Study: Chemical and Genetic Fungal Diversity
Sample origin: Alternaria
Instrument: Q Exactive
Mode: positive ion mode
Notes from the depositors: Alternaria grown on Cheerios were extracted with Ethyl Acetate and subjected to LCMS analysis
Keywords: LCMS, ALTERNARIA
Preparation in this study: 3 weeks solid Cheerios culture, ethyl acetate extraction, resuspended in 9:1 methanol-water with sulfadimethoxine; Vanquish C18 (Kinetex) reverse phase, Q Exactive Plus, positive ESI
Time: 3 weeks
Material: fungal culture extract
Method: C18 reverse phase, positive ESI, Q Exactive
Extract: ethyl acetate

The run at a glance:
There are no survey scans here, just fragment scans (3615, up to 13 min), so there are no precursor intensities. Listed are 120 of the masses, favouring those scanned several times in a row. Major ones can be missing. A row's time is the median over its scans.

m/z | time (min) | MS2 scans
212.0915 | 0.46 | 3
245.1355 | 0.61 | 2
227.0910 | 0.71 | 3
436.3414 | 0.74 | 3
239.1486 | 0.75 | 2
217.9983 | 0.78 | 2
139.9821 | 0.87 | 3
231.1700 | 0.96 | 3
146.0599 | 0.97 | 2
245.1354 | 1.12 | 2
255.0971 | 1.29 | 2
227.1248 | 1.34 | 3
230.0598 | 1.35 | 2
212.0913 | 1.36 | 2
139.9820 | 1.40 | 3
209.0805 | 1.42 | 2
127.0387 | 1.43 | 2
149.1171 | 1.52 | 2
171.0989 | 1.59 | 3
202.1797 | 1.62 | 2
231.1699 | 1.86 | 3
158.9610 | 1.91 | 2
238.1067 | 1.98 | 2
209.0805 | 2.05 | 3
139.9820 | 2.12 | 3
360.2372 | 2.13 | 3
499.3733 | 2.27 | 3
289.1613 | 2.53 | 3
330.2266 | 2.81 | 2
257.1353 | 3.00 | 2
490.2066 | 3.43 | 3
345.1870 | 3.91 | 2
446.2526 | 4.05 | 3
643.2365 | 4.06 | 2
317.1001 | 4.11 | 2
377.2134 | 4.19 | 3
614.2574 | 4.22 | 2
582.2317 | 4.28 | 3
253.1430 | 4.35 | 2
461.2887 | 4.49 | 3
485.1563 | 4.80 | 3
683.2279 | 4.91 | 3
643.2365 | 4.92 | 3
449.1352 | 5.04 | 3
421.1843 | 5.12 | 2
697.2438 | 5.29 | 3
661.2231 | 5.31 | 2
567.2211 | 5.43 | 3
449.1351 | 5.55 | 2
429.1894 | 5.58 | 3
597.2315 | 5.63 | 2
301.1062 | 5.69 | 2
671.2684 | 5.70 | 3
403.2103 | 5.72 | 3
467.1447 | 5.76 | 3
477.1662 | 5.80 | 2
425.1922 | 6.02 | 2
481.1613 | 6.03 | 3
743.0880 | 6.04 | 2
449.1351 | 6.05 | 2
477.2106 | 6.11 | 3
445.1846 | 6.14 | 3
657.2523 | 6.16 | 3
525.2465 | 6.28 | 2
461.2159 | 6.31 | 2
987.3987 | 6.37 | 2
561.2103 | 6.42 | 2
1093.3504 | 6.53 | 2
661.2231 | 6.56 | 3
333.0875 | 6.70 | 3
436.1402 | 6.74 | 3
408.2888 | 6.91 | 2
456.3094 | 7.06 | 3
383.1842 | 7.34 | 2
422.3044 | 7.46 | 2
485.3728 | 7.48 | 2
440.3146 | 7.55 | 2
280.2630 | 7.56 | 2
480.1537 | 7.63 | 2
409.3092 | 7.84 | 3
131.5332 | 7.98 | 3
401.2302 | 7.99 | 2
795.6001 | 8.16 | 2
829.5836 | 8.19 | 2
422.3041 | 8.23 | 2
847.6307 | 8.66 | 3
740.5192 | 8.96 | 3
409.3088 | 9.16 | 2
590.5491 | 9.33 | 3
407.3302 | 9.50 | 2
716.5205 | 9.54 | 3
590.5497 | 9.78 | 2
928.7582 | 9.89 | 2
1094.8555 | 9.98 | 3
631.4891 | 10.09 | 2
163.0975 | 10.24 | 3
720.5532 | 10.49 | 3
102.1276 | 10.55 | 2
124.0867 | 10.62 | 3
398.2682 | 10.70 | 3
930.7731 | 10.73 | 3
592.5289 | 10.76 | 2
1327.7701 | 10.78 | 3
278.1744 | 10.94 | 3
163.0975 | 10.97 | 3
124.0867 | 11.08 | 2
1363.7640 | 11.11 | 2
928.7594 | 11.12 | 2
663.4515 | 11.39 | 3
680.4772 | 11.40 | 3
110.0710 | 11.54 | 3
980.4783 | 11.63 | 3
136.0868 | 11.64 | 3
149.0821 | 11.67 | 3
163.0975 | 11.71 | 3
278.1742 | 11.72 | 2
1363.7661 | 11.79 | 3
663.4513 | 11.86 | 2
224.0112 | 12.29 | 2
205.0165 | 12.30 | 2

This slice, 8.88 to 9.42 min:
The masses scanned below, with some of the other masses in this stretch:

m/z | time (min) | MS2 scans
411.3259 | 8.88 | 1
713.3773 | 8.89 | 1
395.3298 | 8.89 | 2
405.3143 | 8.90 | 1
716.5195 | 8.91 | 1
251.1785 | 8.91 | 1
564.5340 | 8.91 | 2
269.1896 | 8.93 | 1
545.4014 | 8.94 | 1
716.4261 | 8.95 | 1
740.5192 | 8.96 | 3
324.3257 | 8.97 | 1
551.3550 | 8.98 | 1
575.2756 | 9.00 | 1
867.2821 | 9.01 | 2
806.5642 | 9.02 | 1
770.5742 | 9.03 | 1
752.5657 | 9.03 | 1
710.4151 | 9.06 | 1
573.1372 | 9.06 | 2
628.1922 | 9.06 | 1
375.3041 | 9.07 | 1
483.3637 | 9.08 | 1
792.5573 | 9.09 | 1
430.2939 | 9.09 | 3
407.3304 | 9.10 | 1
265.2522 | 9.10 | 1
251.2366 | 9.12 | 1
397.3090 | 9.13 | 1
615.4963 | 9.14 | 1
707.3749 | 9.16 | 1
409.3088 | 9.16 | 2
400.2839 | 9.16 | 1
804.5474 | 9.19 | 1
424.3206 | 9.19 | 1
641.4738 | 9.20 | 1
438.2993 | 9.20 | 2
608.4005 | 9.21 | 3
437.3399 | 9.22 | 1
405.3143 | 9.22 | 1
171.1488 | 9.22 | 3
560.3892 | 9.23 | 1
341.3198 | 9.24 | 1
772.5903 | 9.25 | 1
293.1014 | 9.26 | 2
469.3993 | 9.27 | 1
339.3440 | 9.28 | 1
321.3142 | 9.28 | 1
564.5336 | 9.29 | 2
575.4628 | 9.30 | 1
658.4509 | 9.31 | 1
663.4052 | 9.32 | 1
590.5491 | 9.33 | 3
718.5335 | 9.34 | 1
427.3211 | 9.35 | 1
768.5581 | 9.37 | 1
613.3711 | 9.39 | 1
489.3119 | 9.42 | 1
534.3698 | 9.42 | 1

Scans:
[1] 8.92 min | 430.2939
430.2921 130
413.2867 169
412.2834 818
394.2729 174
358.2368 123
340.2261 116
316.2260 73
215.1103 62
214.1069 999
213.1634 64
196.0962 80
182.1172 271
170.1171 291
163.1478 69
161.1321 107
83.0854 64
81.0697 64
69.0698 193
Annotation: [M+H]+ of C26H39NO4; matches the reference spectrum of CCC(C)c1c(O)c(C(=O)C2C3C(C)CC(C)CC3C=CC2C2(C)OC2C)c(O)n1C.
Fragment ions: 69.0698 = C5H9+ | 81.0697 = C6H9+ | 161.1321 = C12H17+ | 163.1478 = C12H19+ | 170.1171 = C9H16NO2+ (piece *c1c(O)c(C(C)CC)n(C)c1O) | 182.1172 = C10H16NO2+ | 196.0962 = C10H14NO3+ (piece *C(=O)c1c(O)c(C(C)CC)n(C)c1O) | 213.1634 = C16H21+ | 214.1069 = C10H16NO4+ | 316.2260 = C20H30NO2+ | 340.2261 = C22H30NO2+ | 358.2368 = C22H32NO3+ (piece *C1C=CC2CC(C)CC(C)C2C1C(=O)c1c(O)c(C(C)CC)n(C)c1O) | 394.2729 = C26H36NO2+ | 412.2834 = C26H38NO3+ | 430.2921 = C26H40NO4+ (precursor)

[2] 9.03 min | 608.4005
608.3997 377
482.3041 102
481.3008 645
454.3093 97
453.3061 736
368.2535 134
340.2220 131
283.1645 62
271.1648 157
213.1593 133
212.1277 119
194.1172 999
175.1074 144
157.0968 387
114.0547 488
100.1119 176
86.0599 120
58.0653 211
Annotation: Likely formula C31H53N5O7 ([M+H]+, ion C31H54N5O7+). Class: Peptidomimetics.
Fragment ions: 58.0653 = C3H8N+ | 86.0599 = C4H8NO+ | 100.1119 = C6H14N+ | 114.0547 = C5H8NO2+ | 157.0968 = C7H13N2O2+ | 175.1074 = C7H15N2O3+ | 194.1172 = C11H16NO2+ | 212.1277 = C11H18NO3+ | 213.1593 = C11H21N2O2+ | 271.1648 = C13H23N2O4+ | 283.1645 = C14H23N2O4+ | 340.2220 = C17H30N3O4+ | 368.2535 = C19H34N3O4+ | 453.3061 = C23H41N4O5+ | 481.3008 = C24H41N4O6+ | 608.3997 = C31H54N5O7+ (precursor)
Chance of each structure for C31H53N5O7 [M+H]+: 7% CCC(C)C1NC(=O)C2CCCN2C(=O)C(C(C)CC)OC(=O)CCNC(=O)C(C)N(C)C(=O)C(C(C)CC)N(C)C1=O | 6% CCC(C)C1N=C(O)C2CCCN2C(=O)C(CC(C)C)OC(=O)CCN=C(O)C(C)N(C)C(=O)C(C(C)CC)N(C)C1=O | 87% something else

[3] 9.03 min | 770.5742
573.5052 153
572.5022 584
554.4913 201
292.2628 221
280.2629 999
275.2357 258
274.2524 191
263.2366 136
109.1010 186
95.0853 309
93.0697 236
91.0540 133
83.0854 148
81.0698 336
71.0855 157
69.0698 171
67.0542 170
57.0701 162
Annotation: Tentatively the lipid HexCer 37:3;O4 (C43H79NO10, [M+H]+).
Fragment ions: 57.0701 = C4H9+ | 67.0542 = C5H7+ | 69.0698 = C5H9+ | 71.0855 = C5H11+ | 81.0698 = C6H9+ | 83.0854 = C6H11+ | 91.0540 = C7H7+ | 93.0697 = C7H9+ | 95.0853 = C7H11+ | 109.1010 = C8H13+ | 263.2366 = C18H31O+ | 274.2524 = C19H32N+ | 275.2357 = C19H31O+ | 280.2629 = C18H34NO+ | 292.2628 = C19H34NO+ | 572.5022 = C37H66NO3+

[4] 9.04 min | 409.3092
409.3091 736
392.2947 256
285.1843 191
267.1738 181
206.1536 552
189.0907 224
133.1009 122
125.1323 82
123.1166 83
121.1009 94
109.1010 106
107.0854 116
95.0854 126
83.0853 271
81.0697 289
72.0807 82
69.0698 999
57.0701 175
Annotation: The ion is C28H41O2+.
Fragment ions: 57.0701 = C4H9+ | 69.0698 = C5H9+ | 81.0697 = C6H9+ | 83.0853 = C6H11+ | 95.0854 = C7H11+ | 107.0854 = C8H11+ | 109.1010 = C8H13+ | 121.1009 = C9H13+ | 123.1166 = C9H15+ | 125.1323 = C9H17+ | 133.1009 = C10H13+ | 189.0907 = C12H13O2+ | 267.1738 = C19H23O+ | 285.1843 = C19H25O2+ | 409.3091 = C28H41O2+ (precursor)

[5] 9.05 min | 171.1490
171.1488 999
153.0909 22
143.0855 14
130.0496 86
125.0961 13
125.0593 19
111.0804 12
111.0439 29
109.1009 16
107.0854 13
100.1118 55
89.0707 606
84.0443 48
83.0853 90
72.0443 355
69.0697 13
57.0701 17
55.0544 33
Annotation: Likely formula C9H18N2O ([M+H]+, ion C9H19N2O+).
Fragment ions: 55.0544 = C4H7+ | 72.0443 = C3H6NO+ | 83.0853 = C6H11+ | 84.0443 = C4H6NO+ | 89.0707 = C3H9N2O+ | 100.1118 = C6H14N+ | 171.1488 = C9H19N2O+ (precursor)
Chance of each structure for C9H18N2O [M+H]+: 14% 3-Cyclohexyl-1,1-dimethylurea, CN(C)C(=O)NC1CCCCC1 | 86% something else

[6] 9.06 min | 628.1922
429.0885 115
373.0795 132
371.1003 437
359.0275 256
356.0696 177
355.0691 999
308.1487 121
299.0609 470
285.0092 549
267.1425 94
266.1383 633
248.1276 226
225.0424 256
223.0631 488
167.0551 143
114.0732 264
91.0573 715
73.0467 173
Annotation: Reads as siloxane background ion.

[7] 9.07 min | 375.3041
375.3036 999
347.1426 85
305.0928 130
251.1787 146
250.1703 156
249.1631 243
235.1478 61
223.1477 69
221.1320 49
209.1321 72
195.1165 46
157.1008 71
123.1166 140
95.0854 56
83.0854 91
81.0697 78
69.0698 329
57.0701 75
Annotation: The ion is C28H39+.
Fragment ions: 57.0701 = C4H9+ | 69.0698 = C5H9+ | 81.0697 = C6H9+ | 83.0854 = C6H11+ | 95.0854 = C7H11+ | 123.1166 = C9H15+ | 157.1008 = C12H13+ | 195.1165 = C15H15+ | 209.1321 = C16H17+ | 221.1320 = C17H17+ | 223.1477 = C17H19+ | 235.1478 = C18H19+ | 249.1631 = C19H21+ | 250.1703 = C19H22+• | 251.1787 = C19H23+ | 375.3036 = C28H39+ (precursor)

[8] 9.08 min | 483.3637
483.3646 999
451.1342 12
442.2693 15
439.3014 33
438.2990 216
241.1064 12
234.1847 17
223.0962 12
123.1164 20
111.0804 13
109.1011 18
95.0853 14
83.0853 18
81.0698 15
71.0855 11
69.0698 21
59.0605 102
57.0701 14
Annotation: Best ion formula, uncertain: C26H52NaO6+. This ion alone may not settle the call.

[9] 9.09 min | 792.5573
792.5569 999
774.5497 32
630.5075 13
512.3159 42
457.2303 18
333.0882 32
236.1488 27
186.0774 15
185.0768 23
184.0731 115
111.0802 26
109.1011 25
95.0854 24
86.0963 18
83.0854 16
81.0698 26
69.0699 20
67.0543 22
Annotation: Elutes with scan 3, and the two masses fit one molecule, C43H79NO10, as [M+H]+ there and [M+Na]+ here. Without that clue: Precursor loses H2O to 774.5497, C6H10O5 to 630.5075. Small ions: 111.0802 C7H11O+, 109.1011 C8H13+, 95.0854 C7H11+, 86.0963 C5H12N+, 83.0854 C6H11+, 81.0698 C6H9+, 69.0699 C5H9+, 67.0543 C5H7+.

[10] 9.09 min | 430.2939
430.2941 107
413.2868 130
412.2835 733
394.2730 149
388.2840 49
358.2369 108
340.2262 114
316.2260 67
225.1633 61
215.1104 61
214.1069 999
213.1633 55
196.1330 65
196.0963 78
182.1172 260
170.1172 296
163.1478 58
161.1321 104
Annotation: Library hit: CCC(C)c1c(O)c(C(=O)C2C3C(C)CC(C)CC3C=CC2C2(C)OC2C)c(O)n1C; C26H39NO4; [M+H]+. Regioisomers cannot be ruled out by MS2.
Fragment ions: 161.1321 = C12H17+ | 163.1478 = C12H19+ | 170.1172 = C9H16NO2+ (piece *c1c(O)c(C(C)CC)n(C)c1O) | 182.1172 = C10H16NO2+ | 196.0963 = C10H14NO3+ (piece *C(=O)c1c(O)c(C(C)CC)n(C)c1O) | 196.1330 = C11H18NO2+ | 213.1633 = C16H21+ | 214.1069 = C10H16NO4+ | 225.1633 = C17H21+ | 316.2260 = C20H30NO2+ | 340.2262 = C22H30NO2+ | 358.2369 = C22H32NO3+ (piece *C1C=CC2CC(C)CC(C)C2C1C(=O)c1c(O)c(C(C)CC)n(C)c1O) | 388.2840 = C24H38NO3+ | 394.2730 = C26H36NO2+ | 412.2835 = C26H38NO3+ | 430.2941 = C26H40NO4+ (precursor)

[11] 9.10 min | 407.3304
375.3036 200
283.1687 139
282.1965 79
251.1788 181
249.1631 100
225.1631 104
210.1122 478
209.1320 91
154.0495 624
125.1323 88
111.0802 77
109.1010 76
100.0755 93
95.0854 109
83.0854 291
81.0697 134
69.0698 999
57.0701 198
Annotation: Best ion formula, uncertain: C29H43O+.
Fragment ions: 57.0701 = C4H9+ | 69.0698 = C5H9+ | 81.0697 = C6H9+ | 83.0854 = C6H11+ | 95.0854 = C7H11+ | 109.1010 = C8H13+ | 111.0802 = C7H11O+ | 125.1323 = C9H17+ | 209.1320 = C16H17+ | 225.1631 = C17H21+ | 249.1631 = C19H21+ | 251.1788 = C19H23+ | 375.3036 = C28H39+
Chance of each structure for C29H46O3 [M+H-2H2O]+: 17% COC1C=C2C(=CCC3(C)C2CCC3C(C)C=CC(C)C(C)C)C2(C)CCC(O)CC12O | 83% something else

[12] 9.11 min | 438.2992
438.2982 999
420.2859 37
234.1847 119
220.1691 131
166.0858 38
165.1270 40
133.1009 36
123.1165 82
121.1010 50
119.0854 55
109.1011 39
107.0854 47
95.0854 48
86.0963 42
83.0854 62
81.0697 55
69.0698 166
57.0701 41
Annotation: The ion is C28H40NO3+.
Fragment ions: 57.0701 = C4H9+ | 69.0698 = C5H9+ | 81.0697 = C6H9+ | 83.0854 = C6H11+ | 86.0963 = C5H12N+ | 95.0854 = C7H11+ | 107.0854 = C8H11+ | 109.1011 = C8H13+ | 119.0854 = C9H11+ | 121.1010 = C9H13+ | 123.1165 = C9H15+ | 133.1009 = C10H13+ | 165.1270 = C11H17O+ | 166.0858 = C9H12NO2+ | 220.1691 = C14H22NO+ | 234.1847 = C15H24NO+ | 438.2982 = C28H40NO3+ (precursor)

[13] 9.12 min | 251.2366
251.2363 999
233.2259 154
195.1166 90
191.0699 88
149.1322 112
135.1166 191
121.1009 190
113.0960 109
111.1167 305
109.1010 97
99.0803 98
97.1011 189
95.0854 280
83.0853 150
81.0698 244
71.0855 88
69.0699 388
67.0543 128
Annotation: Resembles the [M+H-H2O]+ spectrum of FA 18:1 (m/z 265.2526); the precursor differs by -CH2. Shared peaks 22, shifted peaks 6. Ion formula C17H31O+. The scaffold is a hypothesis.
Fragment ions: 67.0543 = C5H7+ | 69.0699 = C5H9+ | 71.0855 = C5H11+ | 81.0698 = C6H9+ | 83.0853 = C6H11+ | 95.0854 = C7H11+ | 97.1011 = C7H13+ | 99.0803 = C6H11O+ | 109.1010 = C8H13+ | 111.1167 = C8H15+ | 113.0960 = C7H13O+ | 121.1009 = C9H13+ | 135.1166 = C10H15+ | 149.1322 = C11H17+ | 233.2259 = C17H29+ | 251.2363 = C17H31O+ (precursor)

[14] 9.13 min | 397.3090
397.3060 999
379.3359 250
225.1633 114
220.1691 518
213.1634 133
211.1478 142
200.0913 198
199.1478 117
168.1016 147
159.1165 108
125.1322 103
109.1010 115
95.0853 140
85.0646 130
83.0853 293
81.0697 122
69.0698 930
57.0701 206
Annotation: Small ions: 159.1165 C12H15+, 125.1322 C9H17+, 109.1010 C8H13+, 95.0853 C7H11+, 85.0646 C5H9O+, 83.0853 C6H11+, 81.0697 C6H9+, 69.0698 C5H9+, 57.0701 C4H9+.

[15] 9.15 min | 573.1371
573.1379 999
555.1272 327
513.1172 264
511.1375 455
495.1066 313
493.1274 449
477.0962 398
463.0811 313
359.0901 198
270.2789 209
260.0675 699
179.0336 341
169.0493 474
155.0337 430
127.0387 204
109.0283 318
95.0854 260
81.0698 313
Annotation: [M+H]+ of C31H24O11; probably Xanthoquinodin A1, COC(=O)C12Oc3cc4c(c(O)c3C(O)=C1C(=O)CCC2O)C1C=CC2(C4)C(=O)c3cc(C)cc(O)c3C(O)=C2C1=O or a near isomer.
Fragment ions: 81.0698 = C6H9+ | 95.0854 = C7H11+ | 109.0283 = C6H5O2+ | 127.0387 = C6H7O3+ | 155.0337 = C7H7O4+ | 169.0493 = C8H9O4+ | 179.0336 = C9H7O4+ | 260.0675 = C14H12O5+• | 359.0901 = C22H15O5+ | 463.0811 = C28H15O7+ | 477.0962 = C29H17O7+ | 493.1274 = C30H21O7+ | 495.1066 = C29H19O8+ | 511.1375 = C30H23O8+ | 513.1172 = C29H21O9+ | 555.1272 = C31H23O10+ | 573.1379 = C31H25O11+ (precursor)
Chance of each structure for C31H24O11 [M+H]+: 31% Xanthoquinodin A1, COC(=O)C12Oc3cc4c(c(O)c3C(O)=C1C(=O)CCC2O)C1C=CC2(C4)C(=O)c3cc(C)cc(O)c3C(O)=C2C1=O | 5% Xanthoquinodin B9, COC(=O)C12Oc3c(c(O)cc4c3C3C=CC5(C4)C(=O)c4cc(C)cc(O)c4C(O)=C5C3=O)C(O)=C1C(=O)CCC2O | 64% something else

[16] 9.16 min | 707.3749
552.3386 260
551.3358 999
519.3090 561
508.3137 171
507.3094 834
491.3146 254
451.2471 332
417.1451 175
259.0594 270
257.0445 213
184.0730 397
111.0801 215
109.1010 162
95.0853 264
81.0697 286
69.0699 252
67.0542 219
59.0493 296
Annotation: Small ions: 111.0801 C7H11O+, 109.1010 C8H13+, 95.0853 C7H11+, 81.0697 C6H9+, 69.0699 C5H9+, 67.0542 C5H7+, 59.0493 C3H7O+. Candidate ion formulas, none certain: C39H56NaO10+ 0.11.

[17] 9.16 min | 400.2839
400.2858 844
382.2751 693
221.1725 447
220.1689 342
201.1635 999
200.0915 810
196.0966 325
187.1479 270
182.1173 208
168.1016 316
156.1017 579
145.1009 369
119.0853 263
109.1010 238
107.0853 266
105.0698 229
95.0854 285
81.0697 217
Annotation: Likely formula C25H37NO3 ([M+H]+, ion C25H38NO3+).
Fragment ions: 81.0697 = C6H9+ | 95.0854 = C7H11+ | 105.0698 = C8H9+ | 107.0853 = C8H11+ | 109.1010 = C8H13+ | 119.0853 = C9H11+ | 145.1009 = C11H13+ | 156.1017 = C8H14NO2+ | 168.1016 = C9H14NO2+ | 182.1173 = C10H16NO2+ | 187.1479 = C14H19+ | 196.0966 = C10H14NO3+ | 201.1635 = C15H21+ | 220.1689 = C14H22NO+ | 382.2751 = C25H36NO2+ | 400.2858 = C25H38NO3+ (precursor)

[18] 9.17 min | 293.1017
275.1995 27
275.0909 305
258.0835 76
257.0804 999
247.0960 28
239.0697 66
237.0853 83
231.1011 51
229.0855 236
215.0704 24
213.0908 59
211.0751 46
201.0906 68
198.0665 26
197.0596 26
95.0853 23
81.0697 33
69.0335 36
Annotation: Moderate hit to Altenuene, COc1cc(O)c2c(c1)C1=CC(O)C(O)CC1(C)OC2=O; C15H16O6 as [M+H]+. The formula is firmer than the structure.
Fragment ions: 69.0335 = C4H5O+ | 197.0596 = C13H9O2+ | 201.0906 = C13H13O2+ | 211.0751 = C14H11O2+ | 213.0908 = C14H13O2+ | 215.0704 = C13H11O3+ | 229.0855 = C14H13O3+ | 231.1011 = C14H15O3+ | 239.0697 = C15H11O3+ | 257.0804 = C15H13O4+ | 275.0909 = C15H15O5+

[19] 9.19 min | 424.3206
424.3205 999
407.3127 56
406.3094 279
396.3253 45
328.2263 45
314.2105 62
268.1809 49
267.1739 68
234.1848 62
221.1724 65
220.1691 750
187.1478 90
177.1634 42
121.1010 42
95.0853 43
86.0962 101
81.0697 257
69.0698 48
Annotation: The ion is C28H42NO2+.
Fragment ions: 69.0698 = C5H9+ | 81.0697 = C6H9+ | 86.0962 = C5H12N+ | 95.0853 = C7H11+ | 121.1010 = C9H13+ | 177.1634 = C13H21+ | 187.1478 = C14H19+ | 220.1691 = C14H22NO+ | 234.1848 = C15H24NO+ | 267.1739 = C19H23O+ | 314.2105 = C20H28NO2+ | 328.2263 = C21H30NO2+ | 396.3253 = C27H42NO+ | 406.3094 = C28H40NO+ | 424.3205 = C28H42NO2+ (precursor)

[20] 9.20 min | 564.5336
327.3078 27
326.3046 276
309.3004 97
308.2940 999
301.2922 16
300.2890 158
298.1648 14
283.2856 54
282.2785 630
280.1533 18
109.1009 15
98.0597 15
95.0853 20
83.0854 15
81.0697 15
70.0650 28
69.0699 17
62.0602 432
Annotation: Likely formula C36H69NO3 ([M+H]+, ion C36H70NO3+). Class: Fatty Acyls.
Fragment ions: 62.0602 = C2H8NO+ | 282.2785 = C18H36NO+ | 300.2890 = C18H38NO2+ | 308.2940 = C20H38NO+ | 326.3046 = C20H40NO2+
Chance of each structure for C36H69NO3 [M+H]+: 19% N-hexadecanoyl-N-(2-hydroxyethyl)octadec-9-enamide, CCCCCCCCC=CCCCCCCCC(=O)N(CCO)C(=O)CCCCCCCCCCCCCCC | 10% CCCCCCCCC=CCCCCCCCC(=O)NCCOC(=O)CCCCCCCCCCCCCCC (in silico) | 7% CCCCCCCCC=CCCCCCCCC(=O)OCCNC(=O)CCCCCCCCCCCCCCC (in silico) | 64% something else

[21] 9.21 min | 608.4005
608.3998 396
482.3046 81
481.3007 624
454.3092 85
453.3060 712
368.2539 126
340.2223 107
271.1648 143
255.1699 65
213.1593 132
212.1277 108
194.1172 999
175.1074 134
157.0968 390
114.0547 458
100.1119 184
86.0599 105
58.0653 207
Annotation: Likely formula C31H53N5O7 ([M+H]+, ion C31H54N5O7+).
Fragment ions: 58.0653 = C3H8N+ | 86.0599 = C4H8NO+ | 100.1119 = C6H14N+ | 114.0547 = C5H8NO2+ | 157.0968 = C7H13N2O2+ | 175.1074 = C7H15N2O3+ | 194.1172 = C11H16NO2+ | 212.1277 = C11H18NO3+ | 213.1593 = C11H21N2O2+ | 255.1699 = C13H23N2O3+ | 271.1648 = C13H23N2O4+ | 340.2223 = C17H30N3O4+ | 368.2539 = C19H34N3O4+ | 453.3060 = C23H41N4O5+ | 481.3007 = C24H41N4O6+ | 608.3998 = C31H54N5O7+ (precursor)
Chance of each structure for C31H53N5O7 [M+H]+: 7% CCC(C)C1NC(=O)C2CCCN2C(=O)C(C(C)CC)OC(=O)CCNC(=O)C(C)N(C)C(=O)C(C(C)CC)N(C)C1=O | 6% CCC(C)C1N=C(O)C2CCCN2C(=O)C(CC(C)C)OC(=O)CCN=C(O)C(C)N(C)C(=O)C(C(C)CC)N(C)C1=O | 87% something else

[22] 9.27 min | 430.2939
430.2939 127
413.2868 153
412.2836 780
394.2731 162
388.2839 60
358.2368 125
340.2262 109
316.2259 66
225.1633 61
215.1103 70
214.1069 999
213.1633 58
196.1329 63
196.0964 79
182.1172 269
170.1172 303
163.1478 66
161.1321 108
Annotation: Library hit: CCC(C)c1c(O)c(C(=O)C2C3C(C)CC(C)CC3C=CC2C2(C)OC2C)c(O)n1C; C26H39NO4; [M+H]+. A positional isomer or stereoisomer could give the same spectrum.
Fragment ions: 161.1321 = C12H17+ | 163.1478 = C12H19+ | 170.1172 = C9H16NO2+ (piece *c1c(O)c(C(C)CC)n(C)c1O) | 182.1172 = C10H16NO2+ | 196.0964 = C10H14NO3+ (piece *C(=O)c1c(O)c(C(C)CC)n(C)c1O) | 196.1329 = C11H18NO2+ | 213.1633 = C16H21+ | 214.1069 = C10H16NO4+ | 225.1633 = C17H21+ | 316.2259 = C20H30NO2+ | 340.2262 = C22H30NO2+ | 358.2368 = C22H32NO3+ (piece *C1C=CC2CC(C)CC(C)C2C1C(=O)c1c(O)c(C(C)CC)n(C)c1O) | 388.2839 = C24H38NO3+ | 394.2731 = C26H36NO2+ | 412.2836 = C26H38NO3+ | 430.2939 = C26H40NO4+ (precursor)

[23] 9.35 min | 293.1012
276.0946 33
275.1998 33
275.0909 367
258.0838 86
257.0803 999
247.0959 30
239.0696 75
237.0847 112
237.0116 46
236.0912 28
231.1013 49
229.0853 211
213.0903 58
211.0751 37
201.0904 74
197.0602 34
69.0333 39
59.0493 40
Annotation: Tentative: Altenuene (C15H16O6, [M+H]+), COc1cc(O)c2c(c1)C1=CC(O)C(O)CC1(C)OC2=O, or a close isomer.
Fragment ions: 69.0333 = C4H5O+ | 197.0602 = C13H9O2+ | 201.0904 = C13H13O2+ | 211.0751 = C14H11O2+ | 213.0903 = C14H13O2+ | 229.0853 = C14H13O3+ | 231.1013 = C14H15O3+ | 239.0696 = C15H11O3+ | 257.0803 = C15H13O4+ | 275.0909 = C15H15O5+

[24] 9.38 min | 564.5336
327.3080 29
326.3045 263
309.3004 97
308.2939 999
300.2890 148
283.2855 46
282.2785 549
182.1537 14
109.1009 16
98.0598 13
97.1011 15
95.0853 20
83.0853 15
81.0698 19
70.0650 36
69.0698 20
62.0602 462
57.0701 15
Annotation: Likely formula C36H69NO3 ([M+H]+, ion C36H70NO3+). Class: Fatty Acyls.
Fragment ions: 62.0602 = C2H8NO+ | 282.2785 = C18H36NO+ | 300.2890 = C18H38NO2+ | 308.2939 = C20H38NO+ | 326.3045 = C20H40NO2+
Chance of each structure for C36H69NO3 [M+H]+: 19% N-hexadecanoyl-N-(2-hydroxyethyl)octadec-9-enamide, CCCCCCCCC=CCCCCCCCC(=O)N(CCO)C(=O)CCCCCCCCCCCCCCC | 10% CCCCCCCCC=CCCCCCCCC(=O)NCCOC(=O)CCCCCCCCCCCCCCC (in silico) | 7% CCCCCCCCC=CCCCCCCCC(=O)OCCNC(=O)CCCCCCCCCCCCCCC (in silico) | 64% something else

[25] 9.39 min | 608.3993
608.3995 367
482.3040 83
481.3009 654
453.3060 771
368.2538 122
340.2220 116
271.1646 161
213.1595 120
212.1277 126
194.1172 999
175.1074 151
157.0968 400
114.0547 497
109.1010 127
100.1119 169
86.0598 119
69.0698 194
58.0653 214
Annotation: Likely formula C31H53N5O7 ([M+H]+, ion C31H54N5O7+).
Fragment ions: 58.0653 = C3H8N+ | 69.0698 = C5H9+ | 86.0598 = C4H8NO+ | 100.1119 = C6H14N+ | 109.1010 = C8H13+ | 114.0547 = C5H8NO2+ | 157.0968 = C7H13N2O2+ | 175.1074 = C7H15N2O3+ | 194.1172 = C11H16NO2+ | 212.1277 = C11H18NO3+ | 213.1595 = C11H21N2O2+ | 271.1646 = C13H23N2O4+ | 340.2220 = C17H30N3O4+ | 368.2538 = C19H34N3O4+ | 453.3060 = C23H41N4O5+ | 481.3009 = C24H41N4O6+ | 608.3995 = C31H54N5O7+ (precursor)
Chance of each structure for C31H53N5O7 [M+H]+: 7% CCC(C)C1NC(=O)C2CCCN2C(=O)C(C(C)CC)OC(=O)CCNC(=O)C(C)N(C)C(=O)C(C(C)CC)N(C)C1=O | 6% CCC(C)C1N=C(O)C2CCCN2C(=O)C(CC(C)C)OC(=O)CCN=C(O)C(C)N(C)C(=O)C(C(C)CC)N(C)C1=O | 87% something else

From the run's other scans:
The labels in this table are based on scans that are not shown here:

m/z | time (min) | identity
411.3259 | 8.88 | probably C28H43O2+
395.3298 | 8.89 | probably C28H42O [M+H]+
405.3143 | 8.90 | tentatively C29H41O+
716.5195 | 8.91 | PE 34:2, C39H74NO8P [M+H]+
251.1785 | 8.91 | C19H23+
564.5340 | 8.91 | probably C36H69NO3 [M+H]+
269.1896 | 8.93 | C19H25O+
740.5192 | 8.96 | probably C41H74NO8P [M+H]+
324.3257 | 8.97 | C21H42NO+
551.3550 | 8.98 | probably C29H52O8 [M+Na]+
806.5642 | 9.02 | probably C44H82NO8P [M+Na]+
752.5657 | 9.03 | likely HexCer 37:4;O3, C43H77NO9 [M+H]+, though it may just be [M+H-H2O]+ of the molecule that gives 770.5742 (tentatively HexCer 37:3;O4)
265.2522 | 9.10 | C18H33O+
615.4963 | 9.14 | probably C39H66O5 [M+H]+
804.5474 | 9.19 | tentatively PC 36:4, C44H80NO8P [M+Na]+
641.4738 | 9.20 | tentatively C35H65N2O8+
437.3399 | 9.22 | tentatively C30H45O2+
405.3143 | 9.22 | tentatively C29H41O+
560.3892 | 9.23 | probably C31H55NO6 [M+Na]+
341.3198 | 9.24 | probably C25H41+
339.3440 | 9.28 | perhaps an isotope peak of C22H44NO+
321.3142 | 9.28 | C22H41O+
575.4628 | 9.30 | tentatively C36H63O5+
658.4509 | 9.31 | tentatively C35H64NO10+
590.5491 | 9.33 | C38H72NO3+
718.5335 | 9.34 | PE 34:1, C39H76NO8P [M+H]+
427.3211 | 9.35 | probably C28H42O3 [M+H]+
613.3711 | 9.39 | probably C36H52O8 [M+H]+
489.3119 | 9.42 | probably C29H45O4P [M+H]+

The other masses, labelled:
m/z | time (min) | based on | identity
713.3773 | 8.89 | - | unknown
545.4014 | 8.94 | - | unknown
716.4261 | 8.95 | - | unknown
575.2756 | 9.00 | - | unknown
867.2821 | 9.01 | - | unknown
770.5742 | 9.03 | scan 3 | tentatively HexCer 37:3;O4, C43H79NO10 [M+H]+
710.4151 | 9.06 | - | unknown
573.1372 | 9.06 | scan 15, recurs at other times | likely Xanthoquinodin A1 or an isomer, C31H24O11 [M+H]+ (perhaps background, or a peak's tail)
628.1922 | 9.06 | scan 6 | probably a siloxane background ion
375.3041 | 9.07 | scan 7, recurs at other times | C28H39+ (perhaps background, or a peak's tail)
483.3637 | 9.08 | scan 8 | tentatively C26H52NaO6+
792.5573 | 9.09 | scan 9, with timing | probably [M+Na]+ of the molecule that gives 770.5742 (tentatively HexCer 37:3;O4)
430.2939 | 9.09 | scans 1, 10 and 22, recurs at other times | putatively CCC(C)c1c(O)c(C(=O)C2C3C(C)CC(C)CC3C=CC2C2(C)OC2C)c(O)n1C, C26H39NO4 [M+H]+ (perhaps background, or a peak's tail)
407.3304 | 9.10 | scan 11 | tentatively C29H43O+
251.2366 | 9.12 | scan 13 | C17H31O+
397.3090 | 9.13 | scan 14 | unknown
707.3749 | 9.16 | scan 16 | unknown
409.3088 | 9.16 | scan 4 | C28H41O2+
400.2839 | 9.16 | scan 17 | probably C25H37NO3 [M+H]+
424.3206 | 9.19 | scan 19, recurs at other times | C28H42NO2+ (perhaps background, or a peak's tail)
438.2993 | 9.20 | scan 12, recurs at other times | C28H40NO3+ (perhaps background, or a peak's tail)
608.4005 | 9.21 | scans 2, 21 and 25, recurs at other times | probably C31H53N5O7 [M+H]+ (perhaps background, or a peak's tail)
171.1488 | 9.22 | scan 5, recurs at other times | probably C9H18N2O [M+H]+ (perhaps background, or a peak's tail)
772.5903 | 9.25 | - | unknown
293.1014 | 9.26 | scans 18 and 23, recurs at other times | tentatively Altenuene or an isomer, C15H16O6 [M+H]+ (perhaps background, or a peak's tail)
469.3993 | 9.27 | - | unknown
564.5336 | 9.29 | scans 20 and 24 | probably C36H69NO3 [M+H]+
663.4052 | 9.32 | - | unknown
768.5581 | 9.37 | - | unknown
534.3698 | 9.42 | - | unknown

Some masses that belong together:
- At 9.03 min, 2 masses probably come from one molecule, tentatively HexCer 37:3;O4 (C43H79NO10): 770.5742 [M+H]+ and 792.5573 [M+Na]+.